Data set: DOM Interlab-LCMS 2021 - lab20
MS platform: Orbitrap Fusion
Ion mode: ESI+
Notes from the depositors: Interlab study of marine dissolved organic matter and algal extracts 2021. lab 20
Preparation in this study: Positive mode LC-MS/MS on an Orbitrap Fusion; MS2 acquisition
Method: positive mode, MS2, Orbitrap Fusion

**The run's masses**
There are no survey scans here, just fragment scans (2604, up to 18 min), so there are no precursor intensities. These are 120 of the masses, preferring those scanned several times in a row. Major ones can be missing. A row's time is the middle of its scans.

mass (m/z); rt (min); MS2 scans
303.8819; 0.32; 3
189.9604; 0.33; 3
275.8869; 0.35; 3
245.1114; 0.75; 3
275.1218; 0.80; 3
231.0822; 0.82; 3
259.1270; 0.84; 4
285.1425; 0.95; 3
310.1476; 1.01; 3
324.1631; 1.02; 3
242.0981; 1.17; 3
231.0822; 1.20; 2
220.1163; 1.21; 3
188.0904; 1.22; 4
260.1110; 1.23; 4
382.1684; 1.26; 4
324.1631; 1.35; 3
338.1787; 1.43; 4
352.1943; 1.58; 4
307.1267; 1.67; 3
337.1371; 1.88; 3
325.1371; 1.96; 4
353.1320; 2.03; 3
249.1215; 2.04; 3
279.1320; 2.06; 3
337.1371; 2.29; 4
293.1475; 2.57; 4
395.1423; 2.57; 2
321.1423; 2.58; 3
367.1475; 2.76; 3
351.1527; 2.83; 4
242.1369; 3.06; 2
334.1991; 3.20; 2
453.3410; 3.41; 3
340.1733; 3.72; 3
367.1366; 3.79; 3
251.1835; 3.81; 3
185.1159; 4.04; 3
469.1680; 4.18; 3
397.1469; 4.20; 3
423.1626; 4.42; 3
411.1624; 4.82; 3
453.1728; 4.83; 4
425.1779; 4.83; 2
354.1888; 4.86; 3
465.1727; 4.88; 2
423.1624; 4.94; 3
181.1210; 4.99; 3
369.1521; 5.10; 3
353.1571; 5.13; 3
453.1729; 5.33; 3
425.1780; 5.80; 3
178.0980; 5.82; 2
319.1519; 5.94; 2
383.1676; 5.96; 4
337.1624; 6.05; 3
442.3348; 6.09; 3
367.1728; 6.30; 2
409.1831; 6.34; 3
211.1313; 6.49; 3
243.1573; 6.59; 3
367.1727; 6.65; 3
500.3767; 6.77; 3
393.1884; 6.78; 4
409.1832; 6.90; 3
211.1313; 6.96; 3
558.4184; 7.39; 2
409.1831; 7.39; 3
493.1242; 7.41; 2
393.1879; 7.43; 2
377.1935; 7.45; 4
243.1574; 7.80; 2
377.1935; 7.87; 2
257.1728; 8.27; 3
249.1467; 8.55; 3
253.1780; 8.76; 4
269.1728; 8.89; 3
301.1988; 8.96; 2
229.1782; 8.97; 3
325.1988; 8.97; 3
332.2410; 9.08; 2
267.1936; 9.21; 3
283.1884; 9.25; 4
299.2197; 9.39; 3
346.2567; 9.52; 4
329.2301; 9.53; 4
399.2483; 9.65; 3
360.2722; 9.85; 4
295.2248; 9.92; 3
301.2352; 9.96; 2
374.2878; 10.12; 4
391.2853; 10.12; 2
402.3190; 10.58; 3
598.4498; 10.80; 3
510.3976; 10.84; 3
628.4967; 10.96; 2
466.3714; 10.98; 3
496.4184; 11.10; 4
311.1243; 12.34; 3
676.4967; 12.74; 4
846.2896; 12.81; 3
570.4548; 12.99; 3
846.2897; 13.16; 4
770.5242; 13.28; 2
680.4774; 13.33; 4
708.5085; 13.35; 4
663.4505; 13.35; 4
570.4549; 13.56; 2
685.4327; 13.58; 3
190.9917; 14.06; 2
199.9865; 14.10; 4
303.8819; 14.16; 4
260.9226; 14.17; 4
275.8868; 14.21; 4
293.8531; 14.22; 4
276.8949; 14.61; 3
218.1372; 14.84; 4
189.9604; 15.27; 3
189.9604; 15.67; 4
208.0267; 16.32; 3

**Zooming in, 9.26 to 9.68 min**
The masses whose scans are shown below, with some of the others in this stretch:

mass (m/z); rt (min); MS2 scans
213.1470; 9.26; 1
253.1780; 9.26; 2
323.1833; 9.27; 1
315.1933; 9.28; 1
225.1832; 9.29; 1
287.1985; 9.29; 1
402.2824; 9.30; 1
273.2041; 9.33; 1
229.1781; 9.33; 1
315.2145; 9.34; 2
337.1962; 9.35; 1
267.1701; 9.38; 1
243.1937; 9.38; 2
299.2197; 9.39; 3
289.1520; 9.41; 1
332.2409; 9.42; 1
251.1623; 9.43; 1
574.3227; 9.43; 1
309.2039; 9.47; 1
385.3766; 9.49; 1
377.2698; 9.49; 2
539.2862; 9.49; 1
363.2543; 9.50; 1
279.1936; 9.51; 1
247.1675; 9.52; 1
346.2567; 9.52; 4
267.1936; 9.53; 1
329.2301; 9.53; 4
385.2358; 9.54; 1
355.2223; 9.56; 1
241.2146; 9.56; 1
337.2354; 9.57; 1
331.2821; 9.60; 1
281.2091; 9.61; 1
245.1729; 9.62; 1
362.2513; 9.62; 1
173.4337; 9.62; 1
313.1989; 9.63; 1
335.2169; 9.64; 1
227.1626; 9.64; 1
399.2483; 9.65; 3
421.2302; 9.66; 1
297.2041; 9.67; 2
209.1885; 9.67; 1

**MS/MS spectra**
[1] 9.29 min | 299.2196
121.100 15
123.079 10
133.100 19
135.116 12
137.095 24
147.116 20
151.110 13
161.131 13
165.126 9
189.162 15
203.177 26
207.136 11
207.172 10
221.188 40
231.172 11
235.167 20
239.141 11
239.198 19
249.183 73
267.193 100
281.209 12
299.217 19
Tentatively the lipid FA 16:2;O2 methyl ester (C17H30O4, [M+H]+). (p = 0.54).
Peak assignments: m/z 299.217 C17H31O4+ precursor; m/z 281.209 C17H29O3+ loss of H2O; m/z 267.193 C16H27O3+ loss of CH4O; m/z 249.183 C16H25O2+; m/z 239.198 C15H27O2+ loss of C2H4O2; m/z 235.167 C15H23O2+; m/z 231.172 C16H23O+; m/z 221.188 C15H25O+ loss of C2H6O3; m/z 207.172 C14H23O+ loss of C3H8O3; m/z 203.177 C15H23+; m/z 189.162 C14H21+; m/z 165.126 C11H17O+; m/z 161.131 C12H17+; m/z 151.110 C10H15O+; m/z 147.116 C11H15+; m/z 137.095 C9H13O+; m/z 135.116 C10H15+; m/z 133.100 C10H13+; m/z 123.079 C8H11O+; m/z 121.100 C9H13+

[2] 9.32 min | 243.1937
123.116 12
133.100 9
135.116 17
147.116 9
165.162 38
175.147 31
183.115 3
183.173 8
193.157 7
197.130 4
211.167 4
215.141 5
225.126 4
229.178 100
Ion formula C14H27O3+; adduct and structure open. (p = 1.00).
Peak assignments: m/z 229.178 C13H25O3+ loss of CH2; m/z 211.167 C13H23O2+ loss of CH4O; m/z 193.157 C13H21O+; m/z 183.173 C12H23O+ loss of C2H4O2; m/z 175.147 C13H19+; m/z 165.162 C12H21+ loss of C2H6O3; m/z 147.116 C11H15+; m/z 133.100 C10H13+; m/z 123.116 C9H15+

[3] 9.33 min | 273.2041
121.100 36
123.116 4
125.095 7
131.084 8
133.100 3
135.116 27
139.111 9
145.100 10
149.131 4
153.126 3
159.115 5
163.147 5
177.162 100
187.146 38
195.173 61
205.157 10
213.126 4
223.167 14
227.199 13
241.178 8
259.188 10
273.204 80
Tentatively 14-methoxy-14-oxotetradecanoic acid, COC(=O)CCCCCCCCCCCCC(=O)O or a related isomer (C15H28O4, [M+H]+). (p = 0.52). Likely class: Fatty Acyls.
Ranked candidates for C15H28O4 [M+H]+: 14-methoxy-14-oxotetradecanoic acid, COC(=O)CCCCCCCCCCCCC(=O)O: 14%; Pentadecanedioic acid, O=C(O)CCCCCCCCCCCCCC(=O)O: 5%; none of these: 81%
Peak assignments: m/z 273.204 C15H29O4+ precursor; m/z 259.188 C14H27O4+ loss of CH2; m/z 241.178 C14H25O3+ loss of CH4O; m/z 227.199 C14H27O2+ loss of CH2O2; m/z 223.167 C14H23O2+; m/z 205.157 C14H21O+; m/z 195.173 C13H23O+ loss of C2H6O3; m/z 187.146 C14H19+; m/z 177.162 C13H21+; m/z 163.147 C12H19+; m/z 159.115 C12H15+; m/z 149.131 C11H17+; m/z 145.100 C11H13+; m/z 139.111 C9H15O+; m/z 135.116 C10H15+; m/z 131.084 C10H11+; m/z 125.095 C8H13O+; m/z 121.100 C9H13+

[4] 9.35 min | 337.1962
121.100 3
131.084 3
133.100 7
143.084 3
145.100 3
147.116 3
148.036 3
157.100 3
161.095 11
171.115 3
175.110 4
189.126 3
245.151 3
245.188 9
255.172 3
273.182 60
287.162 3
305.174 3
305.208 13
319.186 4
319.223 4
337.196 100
Tentative composition C17H30NaO5+. This ion alone may not settle the call.

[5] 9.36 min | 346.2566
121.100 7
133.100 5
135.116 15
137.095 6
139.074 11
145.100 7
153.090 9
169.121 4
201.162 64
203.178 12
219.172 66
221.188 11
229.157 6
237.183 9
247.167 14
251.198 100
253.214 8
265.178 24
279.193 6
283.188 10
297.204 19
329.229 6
Ion formula C18H36NO5+; adduct and structure open. (p = 1.00).
Peak assignments: m/z 329.229 C18H33O5+ loss of NH3; m/z 297.204 C17H29O4+; m/z 283.188 C16H27O4+; m/z 279.193 C17H27O3+; m/z 265.178 C16H25O3+; m/z 253.214 C16H29O2+ loss of C2H7NO3; m/z 251.198 C16H27O2+; m/z 247.167 C16H23O2+; m/z 237.183 C15H25O2+; m/z 229.157 C16H21O+; m/z 221.188 C15H25O+; m/z 219.172 C15H23O+; m/z 203.178 C15H23+; m/z 201.162 C15H21+; m/z 169.121 C10H17O2+; m/z 153.090 C9H13O2+; m/z 145.100 C11H13+; m/z 139.074 C8H11O2+; m/z 137.095 C9H13O+; m/z 135.116 C10H15+; m/z 133.100 C10H13+; m/z 121.100 C9H13+

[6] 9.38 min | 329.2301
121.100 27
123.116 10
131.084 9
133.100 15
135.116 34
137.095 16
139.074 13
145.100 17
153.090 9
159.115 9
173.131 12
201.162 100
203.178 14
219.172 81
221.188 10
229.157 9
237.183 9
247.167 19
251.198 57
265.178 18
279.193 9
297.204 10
Ion C18H33O5+, likely [M+H]+ of C18H32O5; structure open. (p = 0.86).
Peak assignments: m/z 297.204 C17H29O4+ loss of CH4O; m/z 279.193 C17H27O3+; m/z 265.178 C16H25O3+; m/z 251.198 C16H27O2+ loss of C2H6O3; m/z 247.167 C16H23O2+; m/z 237.183 C15H25O2+ loss of C3H8O3; m/z 229.157 C16H21O+; m/z 221.188 C15H25O+; m/z 219.172 C15H23O+; m/z 203.178 C15H23+; m/z 201.162 C15H21+; m/z 173.131 C13H17+; m/z 159.115 C12H15+; m/z 153.090 C9H13O2+; m/z 145.100 C11H13+; m/z 139.074 C8H11O2+; m/z 137.095 C9H13O+; m/z 135.116 C10H15+; m/z 133.100 C10H13+; m/z 131.084 C10H11+; m/z 123.116 C9H15+; m/z 121.100 C9H13+

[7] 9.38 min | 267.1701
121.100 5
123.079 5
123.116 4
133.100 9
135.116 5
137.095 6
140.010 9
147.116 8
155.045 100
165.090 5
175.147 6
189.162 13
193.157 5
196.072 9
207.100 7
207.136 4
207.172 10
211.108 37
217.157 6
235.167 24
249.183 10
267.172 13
Tentative composition C12H28O4P+. This spectrum alone may not be enough to confirm it. (p = 0.72).
Ranked candidates for C12H27O4P [M+H]+: Tributyl phosphate, CCCCOP(=O)(OCCCC)OCCCC: 29%; none of these: 71%
Peak assignments: m/z 267.172 C12H28O4P+ precursor; m/z 211.108 C8H20O4P+ loss of C4H8; m/z 155.045 C4H12O4P+; m/z 147.116 C11H15+; m/z 137.095 C9H13O+; m/z 135.116 C10H15+; m/z 133.100 C10H13+; m/z 123.116 C9H15+; m/z 123.079 C8H11O+; m/z 121.100 C9H13+

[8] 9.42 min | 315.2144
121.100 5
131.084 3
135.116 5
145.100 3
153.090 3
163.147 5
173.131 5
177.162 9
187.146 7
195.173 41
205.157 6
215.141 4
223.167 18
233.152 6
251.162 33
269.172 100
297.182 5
Ion C17H31O5+, likely [M+H]+ of C17H30O5; structure open. (p = 0.84).
Peak assignments: m/z 269.172 C15H25O4+ loss of C2H6O; m/z 251.162 C15H23O3+; m/z 233.152 C15H21O2+; m/z 223.167 C14H23O2+ loss of C3H8O3; m/z 215.141 C15H19O+; m/z 205.157 C14H21O+; m/z 195.173 C13H23O+; m/z 187.146 C14H19+; m/z 177.162 C13H21+; m/z 173.131 C13H17+; m/z 163.147 C12H19+; m/z 135.116 C10H15+; m/z 121.100 C9H13+

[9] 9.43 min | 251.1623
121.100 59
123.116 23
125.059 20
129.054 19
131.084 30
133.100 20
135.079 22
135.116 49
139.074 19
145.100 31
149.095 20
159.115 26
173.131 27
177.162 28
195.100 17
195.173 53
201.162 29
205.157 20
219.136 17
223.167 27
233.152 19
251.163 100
Ion formula C15H23O3+; adduct and structure open. (p = 1.00).
Peak assignments: m/z 251.163 C15H23O3+ precursor; m/z 233.152 C15H21O2+ loss of H2O; m/z 223.167 C14H23O2+ loss of CO; m/z 219.136 C14H19O2+ loss of CH4O; m/z 205.157 C14H21O+ loss of CH2O2; m/z 195.173 C13H23O+ loss of C2O2; m/z 195.100 C11H15O3+ loss of C4H8; m/z 177.162 C13H21+ loss of C2H2O3; m/z 173.131 C13H17+ loss of C2H6O3; m/z 159.115 C12H15+ loss of C3H8O3; m/z 149.095 C10H13O+; m/z 145.100 C11H13+; m/z 139.074 C8H11O2+; m/z 135.116 C10H15+; m/z 135.079 C9H11O+; m/z 133.100 C10H13+; m/z 131.084 C10H11+; m/z 129.054 C6H9O3+; m/z 125.059 C7H9O2+; m/z 123.116 C9H15+; m/z 121.100 C9H13+

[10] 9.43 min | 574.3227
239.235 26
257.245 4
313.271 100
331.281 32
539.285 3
Tentatively the lipid SQMG 16:0 (C25H48O11S, [M+NH4]+). (p = 0.52).
Peak assignments: m/z 331.281 C19H39O4+; m/z 313.271 C19H37O3+; m/z 257.245 C16H33O2+; m/z 239.235 C16H31O+

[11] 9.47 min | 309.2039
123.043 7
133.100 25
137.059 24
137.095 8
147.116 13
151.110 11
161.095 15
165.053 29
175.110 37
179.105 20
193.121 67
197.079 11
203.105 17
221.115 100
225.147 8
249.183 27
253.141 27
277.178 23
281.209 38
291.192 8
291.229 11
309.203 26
Ion formula C18H29O4+; adduct and structure open. (p = 0.99).
Peak assignments: m/z 309.203 C18H29O4+ precursor; m/z 291.192 C18H27O3+ loss of H2O; m/z 281.209 C17H29O3+ loss of CO; m/z 277.178 C17H25O3+ loss of CH4O; m/z 253.141 C14H21O4+ loss of C4H8; m/z 249.183 C16H25O2+ loss of C2H4O2; m/z 225.147 C13H21O3+ loss of C5H8O; m/z 221.115 C13H17O3+ loss of C5H12O; m/z 197.079 C10H13O4+; m/z 193.121 C12H17O2+; m/z 179.105 C11H15O2+; m/z 175.110 C12H15O+; m/z 165.053 C9H9O3+; m/z 161.095 C11H13O+; m/z 151.110 C10H15O+; m/z 147.116 C11H15+; m/z 137.095 C9H13O+; m/z 137.059 C8H9O2+; m/z 133.100 C10H13+; m/z 123.043 C7H7O2+

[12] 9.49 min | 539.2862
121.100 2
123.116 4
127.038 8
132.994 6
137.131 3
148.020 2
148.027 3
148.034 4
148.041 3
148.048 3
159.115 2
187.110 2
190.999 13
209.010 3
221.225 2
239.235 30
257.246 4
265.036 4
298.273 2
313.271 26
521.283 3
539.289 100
Comes out with scan 10, and together they fit one molecule, C25H48O11S, as [M+NH4]+ there and [M+H-H2O]+ here. From this scan alone: By mass alone: 159.115 C12H15+, 137.131 C10H17+, 127.038 C6H7O3+, 123.116 C9H15+, 121.100 C9H13+. Ranked ion formulas (unconfirmed): C26H43N4O6S+, score 0.12. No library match.

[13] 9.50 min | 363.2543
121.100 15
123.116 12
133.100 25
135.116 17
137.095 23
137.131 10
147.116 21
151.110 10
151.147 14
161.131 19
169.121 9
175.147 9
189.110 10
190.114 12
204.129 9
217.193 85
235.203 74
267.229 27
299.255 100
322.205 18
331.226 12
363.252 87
Tentative composition C19H39O4S+. This ion alone may not settle the call. (p = 0.57).
Peak assignments: m/z 363.252 C19H39O4S+ precursor; m/z 299.255 C18H35O3+ loss of CH4OS; m/z 267.229 C17H31O2+; m/z 235.203 C16H27O+; m/z 217.193 C16H25+; m/z 189.110 C9H17O4+; m/z 175.147 C13H19+; m/z 169.121 C10H17O2+; m/z 161.131 C12H17+; m/z 151.147 C11H19+; m/z 151.110 C10H15O+; m/z 147.116 C11H15+; m/z 137.131 C10H17+; m/z 137.095 C9H13O+; m/z 135.116 C10H15+; m/z 133.100 C10H13+; m/z 123.116 C9H15+; m/z 121.100 C9H13+

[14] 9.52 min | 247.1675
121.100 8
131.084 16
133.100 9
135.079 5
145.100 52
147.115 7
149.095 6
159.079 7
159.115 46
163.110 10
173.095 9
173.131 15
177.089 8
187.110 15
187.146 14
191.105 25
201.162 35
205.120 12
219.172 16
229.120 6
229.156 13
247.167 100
Ion formula C16H23O2+; adduct and structure open. (p = 1.00).
Peak assignments: m/z 247.167 C16H23O2+ precursor; m/z 229.156 C16H21O+ loss of H2O; m/z 219.172 C15H23O+ loss of CO; m/z 205.120 C13H17O2+ loss of C3H6; m/z 201.162 C15H21+ loss of CH2O2; m/z 191.105 C12H15O2+ loss of C4H8; m/z 187.146 C14H19+ loss of C2H4O2; m/z 187.110 C13H15O+ loss of C3H8O; m/z 177.089 C11H13O2+ loss of C5H10; m/z 173.131 C13H17+ loss of C3H6O2; m/z 173.095 C12H13O+ loss of C4H10O; m/z 163.110 C11H15O+ loss of C5H8O; m/z 159.115 C12H15+ loss of C4H8O2; m/z 159.079 C11H11O+ loss of C5H12O; m/z 149.095 C10H13O+ loss of C6H10O; m/z 147.115 C11H15+; m/z 145.100 C11H13+; m/z 135.079 C9H11O+; m/z 133.100 C10H13+; m/z 131.084 C10H11+; m/z 121.100 C9H13+

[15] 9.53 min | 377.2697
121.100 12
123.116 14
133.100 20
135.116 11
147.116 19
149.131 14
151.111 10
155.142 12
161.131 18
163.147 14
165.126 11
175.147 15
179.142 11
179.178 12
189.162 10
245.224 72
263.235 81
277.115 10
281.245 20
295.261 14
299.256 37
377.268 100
Ion C20H41O4S+; neutral C20H40O4S, RDBE 1; structure open.
Peak assignments: m/z 377.268 C20H41O4S+ precursor; m/z 299.256 C18H35O3+ loss of C2H6OS; m/z 295.261 C19H35O2+; m/z 281.245 C18H33O2+; m/z 263.235 C18H31O+; m/z 245.224 C18H29+; m/z 189.162 C14H21+; m/z 179.178 C13H23+; m/z 179.142 C12H19O+; m/z 175.147 C13H19+; m/z 165.126 C11H17O+; m/z 163.147 C12H19+; m/z 161.131 C12H17+; m/z 155.142 C10H19O+; m/z 151.111 C10H15O+; m/z 149.131 C11H17+; m/z 147.116 C11H15+; m/z 135.116 C10H15+; m/z 133.100 C10H13+; m/z 123.116 C9H15+; m/z 121.100 C9H13+

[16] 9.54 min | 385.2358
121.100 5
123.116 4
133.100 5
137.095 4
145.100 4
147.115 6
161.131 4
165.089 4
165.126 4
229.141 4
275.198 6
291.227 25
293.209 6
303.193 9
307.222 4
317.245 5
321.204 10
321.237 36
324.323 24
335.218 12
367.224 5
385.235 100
Tentative composition C19H38NaO4S+. A better scan would help confirm this. (p = 0.71).
Peak assignments: m/z 385.235 C19H38NaO4S+ precursor; m/z 367.224 C19H36NaO3S+ loss of H2O; m/z 321.237 C18H34NaO3+ loss of CH4OS; m/z 307.222 C17H32NaO3+ loss of C2H6OS; m/z 291.227 C17H32NaO2+ loss of C2H6O2S; m/z 229.141 C12H21O4+; m/z 165.126 C11H17O+; m/z 165.089 C10H13O2+; m/z 161.131 C12H17+; m/z 147.115 C11H15+; m/z 145.100 C11H13+; m/z 137.095 C9H13O+; m/z 133.100 C10H13+; m/z 123.116 C9H15+; m/z 121.100 C9H13+

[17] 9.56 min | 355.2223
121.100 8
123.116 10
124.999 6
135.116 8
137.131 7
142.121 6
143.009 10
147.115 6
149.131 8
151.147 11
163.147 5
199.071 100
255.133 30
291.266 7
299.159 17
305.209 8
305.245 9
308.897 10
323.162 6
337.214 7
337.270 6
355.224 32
Neutral losses: C4H8 to 299.159. Ranked ion formulas (unconfirmed): C16H36O6P+, score 0.60; C21H32NaO3+, score 0.37. The first would be C16H35O6P as [M+H]+. If C16H36O6P+: fragments: 299.159 C12H28O6P+, 255.133 C10H24O5P+, 199.071 C6H16O5P+, 163.147 C12H19+, 151.147 C11H19+, 149.131 C11H17+, 147.115 C11H15+, 143.009 C2H8O5P+, 137.131 C10H17+, 135.116 C10H15+, 124.999 C2H6O4P+, 123.116 C9H15+, 121.100 C9H13+. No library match.

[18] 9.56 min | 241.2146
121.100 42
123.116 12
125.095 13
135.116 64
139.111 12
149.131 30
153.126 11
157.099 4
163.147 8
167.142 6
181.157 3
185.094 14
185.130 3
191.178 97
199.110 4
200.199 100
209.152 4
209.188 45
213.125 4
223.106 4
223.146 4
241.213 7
Ion formula C15H29O2+; adduct and structure open. (p = 1.00). Likely class: Fatty Acyls.
Peak assignments: m/z 241.213 C15H29O2+ precursor; m/z 209.188 C14H25O+ loss of CH4O; m/z 191.178 C14H23+; m/z 167.142 C11H19O+ loss of C4H10O; m/z 163.147 C12H19+; m/z 153.126 C10H17O+ loss of C5H12O; m/z 139.111 C9H15O+; m/z 125.095 C8H13O+; m/z 123.116 C9H15+; m/z 121.100 C9H13+

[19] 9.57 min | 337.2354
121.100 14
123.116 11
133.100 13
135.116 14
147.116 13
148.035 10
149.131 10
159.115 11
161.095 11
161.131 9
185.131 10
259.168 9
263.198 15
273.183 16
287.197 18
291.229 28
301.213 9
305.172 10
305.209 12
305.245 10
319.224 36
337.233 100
Ion formula C20H33O4+; adduct and structure open. (p = 0.99).
Peak assignments: m/z 337.233 C20H33O4+ precursor; m/z 319.224 C20H31O3+ loss of H2O; m/z 305.209 C19H29O3+ loss of CH4O; m/z 301.213 C20H29O2+ loss of 2 H2O; m/z 291.229 C19H31O2+ loss of CH2O2; m/z 287.197 C19H27O2+; m/z 273.183 C18H25O2+; m/z 263.198 C17H27O2+ loss of C3H6O2; m/z 259.168 C17H23O2+; m/z 185.131 C14H17+; m/z 161.131 C12H17+; m/z 161.095 C11H13O+; m/z 159.115 C12H15+; m/z 149.131 C11H17+; m/z 147.116 C11H15+; m/z 135.116 C10H15+; m/z 133.100 C10H13+; m/z 123.116 C9H15+; m/z 121.100 C9H13+

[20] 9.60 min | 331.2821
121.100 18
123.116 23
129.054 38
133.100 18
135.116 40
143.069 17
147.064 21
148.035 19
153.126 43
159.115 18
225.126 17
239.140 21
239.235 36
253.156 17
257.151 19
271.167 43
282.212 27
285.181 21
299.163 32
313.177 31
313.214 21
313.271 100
Tentative composition C19H39O4+.

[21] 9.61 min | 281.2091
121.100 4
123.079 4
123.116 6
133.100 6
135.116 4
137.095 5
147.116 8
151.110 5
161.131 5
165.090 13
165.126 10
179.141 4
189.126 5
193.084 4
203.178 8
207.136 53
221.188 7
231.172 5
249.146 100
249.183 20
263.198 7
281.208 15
Ion formula C17H29O3+; adduct and structure open.

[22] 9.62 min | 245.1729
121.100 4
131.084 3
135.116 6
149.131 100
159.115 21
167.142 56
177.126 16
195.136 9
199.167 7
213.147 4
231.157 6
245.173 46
Ion formula C13H25O4+; adduct and structure open. (p = 1.00).
Peak assignments: m/z 245.173 C13H25O4+ precursor; m/z 231.157 C12H23O4+ loss of CH2; m/z 213.147 C12H21O3+ loss of CH4O; m/z 199.167 C12H23O2+ loss of CH2O2; m/z 195.136 C12H19O2+; m/z 177.126 C12H17O+; m/z 167.142 C11H19O+ loss of C2H6O3; m/z 159.115 C12H15+; m/z 149.131 C11H17+; m/z 135.116 C10H15+; m/z 121.100 C9H13+

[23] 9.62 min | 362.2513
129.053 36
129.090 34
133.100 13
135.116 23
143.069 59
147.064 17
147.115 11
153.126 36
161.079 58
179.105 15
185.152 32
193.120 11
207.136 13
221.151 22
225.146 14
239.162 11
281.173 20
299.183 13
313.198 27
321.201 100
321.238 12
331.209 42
Neutral losses: CH5N to 331.209. By mass alone: 161.079 C7H13O4+, 153.126 C10H17O+, 147.115 C11H15+, 147.064 C6H11O4+, 143.069 C7H11O3+, 135.116 C10H15+, 133.100 C10H13+, 129.090 C7H13O2+, 129.053 C6H9O3+. No confident formula. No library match.

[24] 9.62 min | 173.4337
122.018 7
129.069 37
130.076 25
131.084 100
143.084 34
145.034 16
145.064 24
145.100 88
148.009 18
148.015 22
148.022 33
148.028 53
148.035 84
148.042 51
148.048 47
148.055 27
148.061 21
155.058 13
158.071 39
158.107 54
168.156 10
No confident formula. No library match.

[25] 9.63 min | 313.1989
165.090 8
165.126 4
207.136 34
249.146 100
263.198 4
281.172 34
Tentative composition C17H29O5+. (p = 0.87).
Peak assignments: m/z 281.172 C16H25O4+ loss of CH4O; m/z 249.146 C15H21O3+; m/z 207.136 C13H19O2+; m/z 165.090 C10H13O2+

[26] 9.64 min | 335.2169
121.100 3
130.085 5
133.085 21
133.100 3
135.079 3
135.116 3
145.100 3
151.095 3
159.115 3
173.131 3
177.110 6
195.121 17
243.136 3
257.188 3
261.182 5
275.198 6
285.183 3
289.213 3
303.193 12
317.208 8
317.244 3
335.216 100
Ion C18H32NaO4+, likely [M+Na]+ of C18H32O4; structure open. This ion alone may not settle the call. (p = 0.70).
Peak assignments: m/z 335.216 C18H32NaO4+ precursor; m/z 275.198 C18H27O2+; m/z 261.182 C17H25O2+; m/z 257.188 C18H25O+; m/z 173.131 C13H17+; m/z 159.115 C12H15+; m/z 151.095 C6H15O4+; m/z 145.100 C11H13+; m/z 135.116 C10H15+; m/z 135.079 C9H11O+; m/z 133.100 C10H13+; m/z 121.100 C9H13+

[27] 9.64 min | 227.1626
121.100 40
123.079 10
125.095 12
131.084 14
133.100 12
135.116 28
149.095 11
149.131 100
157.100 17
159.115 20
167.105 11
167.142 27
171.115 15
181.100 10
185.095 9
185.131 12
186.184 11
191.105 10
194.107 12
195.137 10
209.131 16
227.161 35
Ion formula C13H23O3+; adduct and structure open. (p = 1.00).
Peak assignments: m/z 227.161 C13H23O3+ precursor; m/z 195.137 C12H19O2+ loss of CH4O; m/z 167.142 C11H19O+ loss of C2H4O2; m/z 167.105 C10H15O2+ loss of C3H8O; m/z 159.115 C12H15+; m/z 157.100 C12H13+; m/z 149.131 C11H17+ loss of C2H6O3; m/z 149.095 C10H13O+; m/z 135.116 C10H15+ loss of C3H8O3; m/z 133.100 C10H13+; m/z 131.084 C10H11+; m/z 125.095 C8H13O+; m/z 123.079 C8H11O+; m/z 121.100 C9H13+

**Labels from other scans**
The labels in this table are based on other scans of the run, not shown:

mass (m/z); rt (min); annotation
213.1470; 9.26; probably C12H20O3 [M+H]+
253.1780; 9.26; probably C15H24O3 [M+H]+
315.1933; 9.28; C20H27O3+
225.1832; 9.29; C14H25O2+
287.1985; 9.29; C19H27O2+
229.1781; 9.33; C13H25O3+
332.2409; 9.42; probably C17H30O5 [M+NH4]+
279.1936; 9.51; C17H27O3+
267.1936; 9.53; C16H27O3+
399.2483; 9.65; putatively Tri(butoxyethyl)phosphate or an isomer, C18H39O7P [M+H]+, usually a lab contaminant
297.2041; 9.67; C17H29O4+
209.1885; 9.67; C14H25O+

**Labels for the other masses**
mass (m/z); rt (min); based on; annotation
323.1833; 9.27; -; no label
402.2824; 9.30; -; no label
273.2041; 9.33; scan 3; tentatively 14-methoxy-14-oxotetradecanoic acid or an isomer, C15H28O4 [M+H]+
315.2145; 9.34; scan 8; probably C17H30O5 [M+H]+
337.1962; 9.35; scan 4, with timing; probably [M+Na]+ of the molecule that gives 315.2145 (C17H30O5)
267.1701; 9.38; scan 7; tentatively C12H28O4P+
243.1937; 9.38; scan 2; C14H27O3+
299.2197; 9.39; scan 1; tentatively FA 16:2;O2 methyl ester, C17H30O4 [M+H]+
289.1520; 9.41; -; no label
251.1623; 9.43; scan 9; C15H23O3+
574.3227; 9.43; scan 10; tentatively SQMG 16:0, C25H48O11S [M+NH4]+
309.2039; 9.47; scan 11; C18H29O4+
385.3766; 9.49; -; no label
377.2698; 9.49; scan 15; C20H41O4S+
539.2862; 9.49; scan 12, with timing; probably [M+H-H2O]+ of the molecule that gives 574.3227 (tentatively SQMG 16:0)
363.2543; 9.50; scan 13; tentatively C19H39O4S+
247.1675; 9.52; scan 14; C16H23O2+
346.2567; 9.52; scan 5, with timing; probably [M+NH4]+ of the molecule that gives 329.2301 (C18H32O5)
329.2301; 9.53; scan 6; probably C18H32O5 [M+H]+
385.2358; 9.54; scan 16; tentatively C19H38NaO4S+
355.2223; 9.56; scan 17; no label
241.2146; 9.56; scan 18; C15H29O2+
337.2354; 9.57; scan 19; C20H33O4+
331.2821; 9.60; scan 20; tentatively C19H39O4+
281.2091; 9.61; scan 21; probably C17H29O3+
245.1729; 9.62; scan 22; C13H25O4+
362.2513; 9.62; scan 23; no label
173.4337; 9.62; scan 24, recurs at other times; no label (perhaps background, or a peak's tail)
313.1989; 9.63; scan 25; tentatively C17H29O5+
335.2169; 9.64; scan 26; probably C18H32O4 [M+Na]+
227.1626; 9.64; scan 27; C13H23O3+
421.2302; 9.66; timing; probably [M+Na]+ of the molecule that gives 399.2483 (putatively Tri(butoxyethyl)phosphate or an isomer), usually a lab contaminant

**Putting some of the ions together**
- At 9.34 min, 2 masses probably come from one molecule, C17H30O5: 315.2145 [M+H]+ and 337.1962 [M+Na]+.
- At 9.43 min, 2 masses probably come from one molecule, tentatively SQMG 16:0 (C25H48O11S): 574.3227 [M+NH4]+ and 539.2862 [M+H-H2O]+.
- At 9.53 min, 2 masses probably come from one molecule, C18H32O5: 329.2301 [M+H]+ and 346.2567 [M+NH4]+.
- At 9.65 min, 2 masses probably come from one molecule, putatively Tri(butoxyethyl)phosphate or an isomer (C18H39O7P), usually a lab contaminant: 399.2483 [M+H]+ and 421.2302 [M+Na]+.